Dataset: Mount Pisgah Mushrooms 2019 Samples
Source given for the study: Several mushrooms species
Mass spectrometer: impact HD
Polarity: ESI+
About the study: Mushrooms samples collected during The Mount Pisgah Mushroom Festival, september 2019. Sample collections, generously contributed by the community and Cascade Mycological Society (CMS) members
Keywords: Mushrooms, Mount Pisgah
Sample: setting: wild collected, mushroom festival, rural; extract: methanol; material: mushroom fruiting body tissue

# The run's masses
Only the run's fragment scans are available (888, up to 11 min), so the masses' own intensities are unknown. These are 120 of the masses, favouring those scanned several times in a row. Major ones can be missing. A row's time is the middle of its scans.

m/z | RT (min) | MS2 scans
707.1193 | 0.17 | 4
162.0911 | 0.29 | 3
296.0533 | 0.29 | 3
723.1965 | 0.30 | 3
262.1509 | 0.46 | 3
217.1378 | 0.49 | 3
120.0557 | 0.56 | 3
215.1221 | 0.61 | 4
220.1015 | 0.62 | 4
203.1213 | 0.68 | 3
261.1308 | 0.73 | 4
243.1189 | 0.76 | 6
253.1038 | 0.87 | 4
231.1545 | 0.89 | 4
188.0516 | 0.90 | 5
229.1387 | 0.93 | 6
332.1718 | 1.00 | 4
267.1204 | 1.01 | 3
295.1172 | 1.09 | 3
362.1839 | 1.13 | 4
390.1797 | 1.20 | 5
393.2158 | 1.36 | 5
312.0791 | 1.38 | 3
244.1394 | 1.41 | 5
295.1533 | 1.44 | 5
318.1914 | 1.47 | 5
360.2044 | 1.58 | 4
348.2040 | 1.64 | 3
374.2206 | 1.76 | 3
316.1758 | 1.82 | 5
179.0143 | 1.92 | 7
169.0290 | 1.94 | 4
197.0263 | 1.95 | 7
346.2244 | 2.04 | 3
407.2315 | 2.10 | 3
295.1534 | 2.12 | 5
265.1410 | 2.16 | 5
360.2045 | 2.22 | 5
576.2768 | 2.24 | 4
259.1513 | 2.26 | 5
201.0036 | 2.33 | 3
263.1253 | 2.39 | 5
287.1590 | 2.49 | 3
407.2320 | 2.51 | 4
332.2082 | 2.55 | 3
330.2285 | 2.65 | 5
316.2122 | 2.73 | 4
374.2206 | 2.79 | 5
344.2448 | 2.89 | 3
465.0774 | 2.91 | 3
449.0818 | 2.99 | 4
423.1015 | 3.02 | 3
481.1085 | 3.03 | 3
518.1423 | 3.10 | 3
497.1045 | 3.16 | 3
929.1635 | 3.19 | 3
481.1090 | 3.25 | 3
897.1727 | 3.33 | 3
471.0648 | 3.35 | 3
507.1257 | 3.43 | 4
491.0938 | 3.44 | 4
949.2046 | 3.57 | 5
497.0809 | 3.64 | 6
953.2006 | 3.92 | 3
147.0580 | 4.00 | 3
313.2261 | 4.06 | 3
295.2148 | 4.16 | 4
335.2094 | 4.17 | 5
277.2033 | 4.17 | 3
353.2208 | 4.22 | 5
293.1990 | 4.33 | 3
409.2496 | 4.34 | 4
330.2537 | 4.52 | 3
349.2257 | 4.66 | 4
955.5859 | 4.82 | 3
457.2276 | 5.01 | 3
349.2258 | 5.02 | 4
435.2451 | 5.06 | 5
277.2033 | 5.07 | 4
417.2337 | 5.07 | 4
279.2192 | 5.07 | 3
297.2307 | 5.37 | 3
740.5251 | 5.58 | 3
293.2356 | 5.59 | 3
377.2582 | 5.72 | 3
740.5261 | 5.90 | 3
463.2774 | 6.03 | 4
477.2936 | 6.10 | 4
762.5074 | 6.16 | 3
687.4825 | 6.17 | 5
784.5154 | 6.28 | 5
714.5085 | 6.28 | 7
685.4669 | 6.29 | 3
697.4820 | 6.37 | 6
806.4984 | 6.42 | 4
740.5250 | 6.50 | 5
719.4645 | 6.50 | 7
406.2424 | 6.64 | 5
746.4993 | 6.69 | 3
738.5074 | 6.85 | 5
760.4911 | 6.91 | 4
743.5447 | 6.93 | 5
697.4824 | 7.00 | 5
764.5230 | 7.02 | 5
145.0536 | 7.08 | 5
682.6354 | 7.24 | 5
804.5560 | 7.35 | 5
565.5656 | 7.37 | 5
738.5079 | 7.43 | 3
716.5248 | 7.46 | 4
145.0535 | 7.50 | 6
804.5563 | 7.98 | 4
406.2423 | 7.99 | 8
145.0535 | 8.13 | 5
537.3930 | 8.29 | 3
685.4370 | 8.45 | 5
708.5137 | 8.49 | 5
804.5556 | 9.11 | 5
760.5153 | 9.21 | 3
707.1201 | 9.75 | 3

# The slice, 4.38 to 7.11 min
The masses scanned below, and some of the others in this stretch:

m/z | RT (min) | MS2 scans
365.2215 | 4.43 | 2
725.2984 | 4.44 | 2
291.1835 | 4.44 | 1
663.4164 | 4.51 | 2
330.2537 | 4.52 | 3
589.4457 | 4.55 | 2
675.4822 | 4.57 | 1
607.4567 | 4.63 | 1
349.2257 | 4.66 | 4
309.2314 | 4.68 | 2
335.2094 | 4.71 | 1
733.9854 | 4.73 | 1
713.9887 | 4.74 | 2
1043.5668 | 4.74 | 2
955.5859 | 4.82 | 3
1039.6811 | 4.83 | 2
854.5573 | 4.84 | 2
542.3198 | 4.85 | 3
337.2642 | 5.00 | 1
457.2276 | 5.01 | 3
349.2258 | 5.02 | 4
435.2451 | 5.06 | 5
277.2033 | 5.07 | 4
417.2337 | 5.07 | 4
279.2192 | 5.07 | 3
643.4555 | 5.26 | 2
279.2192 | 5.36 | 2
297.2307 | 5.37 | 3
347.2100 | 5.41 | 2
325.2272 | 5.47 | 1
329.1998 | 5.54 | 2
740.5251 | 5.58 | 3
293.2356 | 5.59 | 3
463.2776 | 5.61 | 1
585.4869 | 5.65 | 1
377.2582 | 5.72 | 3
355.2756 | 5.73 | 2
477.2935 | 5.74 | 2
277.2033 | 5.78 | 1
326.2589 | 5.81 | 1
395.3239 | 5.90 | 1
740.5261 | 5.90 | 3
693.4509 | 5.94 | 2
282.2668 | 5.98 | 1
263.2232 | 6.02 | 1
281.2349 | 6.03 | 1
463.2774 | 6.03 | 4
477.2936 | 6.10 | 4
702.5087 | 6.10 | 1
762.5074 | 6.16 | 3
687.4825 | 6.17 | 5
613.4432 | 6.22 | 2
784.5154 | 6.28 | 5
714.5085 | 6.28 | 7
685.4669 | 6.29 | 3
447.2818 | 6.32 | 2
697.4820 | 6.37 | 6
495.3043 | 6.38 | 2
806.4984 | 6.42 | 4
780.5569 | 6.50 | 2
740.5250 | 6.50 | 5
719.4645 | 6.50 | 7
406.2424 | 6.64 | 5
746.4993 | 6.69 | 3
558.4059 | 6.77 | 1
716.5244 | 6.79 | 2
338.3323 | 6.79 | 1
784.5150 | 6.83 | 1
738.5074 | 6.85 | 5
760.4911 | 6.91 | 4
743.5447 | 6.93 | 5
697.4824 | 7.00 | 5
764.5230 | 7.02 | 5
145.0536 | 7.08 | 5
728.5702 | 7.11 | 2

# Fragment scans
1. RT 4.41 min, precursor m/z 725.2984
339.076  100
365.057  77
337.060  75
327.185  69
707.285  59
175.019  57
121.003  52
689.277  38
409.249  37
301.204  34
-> Neutral losses: H2O to 707.285, 2 H2O to 689.277.

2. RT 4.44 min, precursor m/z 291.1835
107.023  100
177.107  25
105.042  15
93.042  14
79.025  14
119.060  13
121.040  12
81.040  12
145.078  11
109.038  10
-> Small ions: 119.060 C7H7N2+.

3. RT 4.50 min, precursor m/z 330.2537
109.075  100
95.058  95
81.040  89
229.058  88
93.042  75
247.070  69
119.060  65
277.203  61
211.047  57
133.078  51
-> Small ions: 119.060 C7H7N2+.

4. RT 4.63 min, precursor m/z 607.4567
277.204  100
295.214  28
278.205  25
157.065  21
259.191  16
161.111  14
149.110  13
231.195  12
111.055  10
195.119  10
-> Small ions: 111.055 C5H7N2O+.

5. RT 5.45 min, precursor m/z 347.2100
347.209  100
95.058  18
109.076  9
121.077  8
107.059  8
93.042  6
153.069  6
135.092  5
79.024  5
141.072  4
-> Small ions: 135.092 C8H11N2+, 109.076 C6H9N2+.

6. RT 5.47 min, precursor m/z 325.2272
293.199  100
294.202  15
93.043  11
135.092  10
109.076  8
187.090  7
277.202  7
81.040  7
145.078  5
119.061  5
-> Small ions: 135.092 C8H11N2+, 119.061 C7H7N2+, 109.076 C6H9N2+.

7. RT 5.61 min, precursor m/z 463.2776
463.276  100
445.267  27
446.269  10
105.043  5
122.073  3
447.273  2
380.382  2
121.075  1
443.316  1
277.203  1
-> Neutral losses: H2O to 445.267. Small ions: 121.075 C7H9N2+.

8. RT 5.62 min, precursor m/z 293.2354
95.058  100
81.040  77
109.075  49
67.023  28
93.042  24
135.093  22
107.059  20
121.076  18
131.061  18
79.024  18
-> Small ions: 121.076 C7H9N2+.

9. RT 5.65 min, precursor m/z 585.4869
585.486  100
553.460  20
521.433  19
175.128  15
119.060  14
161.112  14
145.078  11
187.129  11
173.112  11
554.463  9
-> Neutral losses: CH4O to 553.460. Small ions: 119.060 C7H7N2+.

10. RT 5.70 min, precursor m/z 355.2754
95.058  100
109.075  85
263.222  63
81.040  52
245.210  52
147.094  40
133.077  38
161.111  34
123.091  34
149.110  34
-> Small ions: 123.091 C7H11N2+.

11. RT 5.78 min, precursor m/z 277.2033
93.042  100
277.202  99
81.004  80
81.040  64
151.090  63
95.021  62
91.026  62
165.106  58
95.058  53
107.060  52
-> Small ions: 107.060 C6H7N2+.

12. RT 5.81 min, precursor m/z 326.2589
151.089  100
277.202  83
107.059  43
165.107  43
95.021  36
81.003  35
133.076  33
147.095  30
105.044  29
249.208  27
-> Small ions: 133.076 C8H9N2+.

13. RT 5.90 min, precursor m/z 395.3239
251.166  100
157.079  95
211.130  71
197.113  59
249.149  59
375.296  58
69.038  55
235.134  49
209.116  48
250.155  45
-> No confident match or formula.

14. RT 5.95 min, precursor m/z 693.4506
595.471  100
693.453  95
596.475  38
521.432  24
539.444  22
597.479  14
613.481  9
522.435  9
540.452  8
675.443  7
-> C39H66O8P+; most likely C39H65O8P as [M+H]+. No structure assigned. A better scan would help confirm this.
Peak assignments: 595.471: C39H63O4+; 613.481: C39H65O5+; 693.453: precursor

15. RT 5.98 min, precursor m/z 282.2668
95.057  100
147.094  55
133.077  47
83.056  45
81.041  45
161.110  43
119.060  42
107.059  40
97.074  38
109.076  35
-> Small ions: 109.076 C6H9N2+.

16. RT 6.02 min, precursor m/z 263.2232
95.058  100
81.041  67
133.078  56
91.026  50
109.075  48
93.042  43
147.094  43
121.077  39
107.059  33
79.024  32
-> Ion formula probably C14H31O4+. Possibly formed in the source. Some main peaks are unassigned, so the spectrum may be mixed.

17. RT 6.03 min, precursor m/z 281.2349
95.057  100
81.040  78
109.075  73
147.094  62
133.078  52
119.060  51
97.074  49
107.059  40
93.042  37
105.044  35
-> No confident match or formula.

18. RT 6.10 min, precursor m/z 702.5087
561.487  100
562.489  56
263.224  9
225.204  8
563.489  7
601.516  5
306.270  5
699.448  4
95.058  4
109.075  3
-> Level 3: PE 33:2 | C38H72NO8P | [M+H]+.
Peak assignments: 561.487: C36H65O4+

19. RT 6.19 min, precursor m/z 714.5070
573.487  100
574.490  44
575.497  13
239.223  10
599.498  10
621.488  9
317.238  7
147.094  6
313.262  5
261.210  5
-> phosphatidylethanolamine; PE 34:3; C39H72NO8P; [M+H]+.
Peak assignments: 573.487: C37H65O4+

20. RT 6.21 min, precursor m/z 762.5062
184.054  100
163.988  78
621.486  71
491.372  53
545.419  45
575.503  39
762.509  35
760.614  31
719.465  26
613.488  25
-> Ion formula probably C41H74NNaO8P+.
Peak assignments: 719.465: C39H69NaO8P+; 762.509: precursor

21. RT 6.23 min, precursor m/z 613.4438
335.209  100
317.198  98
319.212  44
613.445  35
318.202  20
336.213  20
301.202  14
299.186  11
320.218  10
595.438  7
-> Ranked ion formulas (unconfirmed): C33H61N2O8+ 0.21.

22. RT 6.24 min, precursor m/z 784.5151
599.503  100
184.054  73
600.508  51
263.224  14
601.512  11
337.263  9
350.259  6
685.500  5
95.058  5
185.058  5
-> Likely the lipid PS 34:1 (C40H76NO10P, [M+Na]+). Another ion of the same compound would help confirm this.
Peak assignments: 263.224: C17H29NO+•; 600.508: C33H72NNaO4P+

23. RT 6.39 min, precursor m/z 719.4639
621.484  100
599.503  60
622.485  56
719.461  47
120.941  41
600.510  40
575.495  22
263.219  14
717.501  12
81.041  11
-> Ion formula probably C39H69NaO8P+.
Peak assignments: 599.503: C37H68NaO4+; 621.484: C39H66NaO4+; 719.461: precursor

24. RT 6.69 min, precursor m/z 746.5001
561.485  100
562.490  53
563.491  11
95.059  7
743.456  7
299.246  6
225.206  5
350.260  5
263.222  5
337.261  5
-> PS 33:2, C39H72NO10P, [M+H]+; phosphatidylserine by its class-specific fragments. Sum composition; the individual chains are not resolved.
Peak assignments: 263.222: C14H31O4+; 561.485: C36H65O4+

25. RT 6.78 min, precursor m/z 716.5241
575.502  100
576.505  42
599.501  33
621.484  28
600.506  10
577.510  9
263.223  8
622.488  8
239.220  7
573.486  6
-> Level 3: PE 34:2 | C39H74NO8P | [M+H]+. Sum composition; the individual chains are not resolved.
Peak assignments: 263.223: C14H31O4+; 573.486: C37H65O4+; 575.502: C37H67O4+; 621.484: C34H70O7P+

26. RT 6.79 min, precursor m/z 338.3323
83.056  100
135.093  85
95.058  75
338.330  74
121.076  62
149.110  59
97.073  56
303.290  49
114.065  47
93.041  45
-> Small ions: 121.076 C7H9N2+, 114.065 C4H8N3O+.

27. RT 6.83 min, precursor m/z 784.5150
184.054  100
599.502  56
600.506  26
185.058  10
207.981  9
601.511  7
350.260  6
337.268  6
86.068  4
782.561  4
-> Ion formula probably C40H76NNaO10P+. Another ion of the same compound would help confirm this.

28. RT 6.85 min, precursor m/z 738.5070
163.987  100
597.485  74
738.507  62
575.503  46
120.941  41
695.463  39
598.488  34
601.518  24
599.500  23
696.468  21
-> Appears at about the same time as scan 25, and the two masses fit one molecule, C39H74NO8P, as [M+H]+ there and [M+Na]+ here. Likely the lipid PE 34:2 (C39H74NO8P, [M+Na]+). Another ion of the same compound would help confirm this.
Peak assignments: 597.485: C37H66NaO4+; 599.500: C37H68NaO4+; 601.518: C37H70NaO4+; 695.463: C37H69NaO8P+; 738.507: precursor

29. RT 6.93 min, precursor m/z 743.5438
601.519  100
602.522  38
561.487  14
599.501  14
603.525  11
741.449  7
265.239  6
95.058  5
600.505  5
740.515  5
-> Ion formula probably C41H77NO8P+. The selected precursor is its M+1 isotope peak.

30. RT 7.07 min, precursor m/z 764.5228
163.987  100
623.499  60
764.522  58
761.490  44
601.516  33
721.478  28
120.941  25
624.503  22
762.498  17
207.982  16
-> Ion formula probably C41H76NNaO8P+. Another ion of the same compound would help confirm this.
Peak assignments: 623.499: C39H68NaO4+; 721.478: C39H71NaO8P+; 764.522: precursor

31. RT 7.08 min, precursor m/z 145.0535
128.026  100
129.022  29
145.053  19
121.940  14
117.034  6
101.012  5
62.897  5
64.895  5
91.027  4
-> Ion formula probably C6H10ClN2+. A better scan would help confirm this.
Peak assignments: 128.026: C6H7ClN+; 129.022: C5H6ClN2+; 145.053: precursor

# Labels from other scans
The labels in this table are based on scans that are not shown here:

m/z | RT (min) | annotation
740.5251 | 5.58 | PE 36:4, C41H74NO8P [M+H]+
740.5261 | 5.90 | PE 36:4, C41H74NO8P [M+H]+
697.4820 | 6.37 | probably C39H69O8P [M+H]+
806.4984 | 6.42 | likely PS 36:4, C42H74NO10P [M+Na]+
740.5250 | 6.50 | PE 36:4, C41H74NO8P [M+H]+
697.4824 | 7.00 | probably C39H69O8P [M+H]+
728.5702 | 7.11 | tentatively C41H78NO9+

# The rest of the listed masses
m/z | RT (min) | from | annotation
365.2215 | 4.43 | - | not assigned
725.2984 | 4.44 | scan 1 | not assigned
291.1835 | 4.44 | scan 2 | not assigned
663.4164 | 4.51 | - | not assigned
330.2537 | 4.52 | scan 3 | not assigned
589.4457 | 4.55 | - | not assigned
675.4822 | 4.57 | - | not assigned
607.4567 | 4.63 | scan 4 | not assigned
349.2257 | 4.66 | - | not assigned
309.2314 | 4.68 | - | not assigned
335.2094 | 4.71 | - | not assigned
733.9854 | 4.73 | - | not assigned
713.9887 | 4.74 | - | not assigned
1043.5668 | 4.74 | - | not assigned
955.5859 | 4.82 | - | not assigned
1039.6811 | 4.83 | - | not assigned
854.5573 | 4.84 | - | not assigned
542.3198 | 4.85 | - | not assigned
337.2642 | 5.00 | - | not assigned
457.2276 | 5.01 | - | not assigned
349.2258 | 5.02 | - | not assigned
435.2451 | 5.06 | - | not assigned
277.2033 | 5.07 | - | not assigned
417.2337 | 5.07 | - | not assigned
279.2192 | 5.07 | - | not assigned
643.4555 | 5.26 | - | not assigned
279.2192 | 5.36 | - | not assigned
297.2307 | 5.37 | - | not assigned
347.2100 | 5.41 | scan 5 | not assigned
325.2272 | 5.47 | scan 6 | not assigned
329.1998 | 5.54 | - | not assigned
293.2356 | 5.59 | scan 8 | not assigned
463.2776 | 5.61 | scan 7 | not assigned
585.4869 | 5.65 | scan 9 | not assigned
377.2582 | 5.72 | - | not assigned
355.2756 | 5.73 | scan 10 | not assigned
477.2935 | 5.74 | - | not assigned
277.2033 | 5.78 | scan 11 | not assigned
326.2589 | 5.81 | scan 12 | not assigned
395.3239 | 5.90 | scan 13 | not assigned
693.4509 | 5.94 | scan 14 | probably C39H65O8P [M+H]+
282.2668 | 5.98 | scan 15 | not assigned
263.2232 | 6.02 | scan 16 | tentatively C14H31O4+ (the spectrum may be mixed)
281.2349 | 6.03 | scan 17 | not assigned
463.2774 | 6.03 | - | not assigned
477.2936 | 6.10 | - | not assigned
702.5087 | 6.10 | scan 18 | PE 33:2, C38H72NO8P [M+H]+
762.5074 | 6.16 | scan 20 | tentatively C41H74NNaO8P+
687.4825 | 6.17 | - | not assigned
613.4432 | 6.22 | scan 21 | not assigned
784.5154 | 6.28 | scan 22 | likely PS 34:1, C40H76NO10P [M+Na]+
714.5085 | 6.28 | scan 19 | PE 34:3, C39H72NO8P [M+H]+
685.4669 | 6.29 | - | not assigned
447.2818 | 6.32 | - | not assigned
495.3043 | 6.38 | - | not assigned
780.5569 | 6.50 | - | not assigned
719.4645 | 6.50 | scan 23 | tentatively C39H69NaO8P+
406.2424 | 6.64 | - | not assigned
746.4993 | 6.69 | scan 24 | PS 33:2, C39H72NO10P [M+H]+
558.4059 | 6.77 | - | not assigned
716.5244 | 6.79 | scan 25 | PE 34:2, C39H74NO8P [M+H]+
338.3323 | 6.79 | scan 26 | not assigned
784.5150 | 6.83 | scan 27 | tentatively C40H76NNaO10P+
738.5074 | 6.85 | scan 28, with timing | probably [M+Na]+ of the molecule that gives 716.5244 (PE 34:2)
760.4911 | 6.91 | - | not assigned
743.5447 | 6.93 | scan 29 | perhaps an isotope peak of C41H77NO8P+
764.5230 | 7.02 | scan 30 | tentatively C41H76NNaO8P+
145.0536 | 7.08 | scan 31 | tentatively C6H10ClN2+

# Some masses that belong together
- At 6.79 min, 2 masses probably come from one molecule, PE 34:2 (C39H74NO8P): 716.5244 [M+H]+ and 738.5074 [M+Na]+.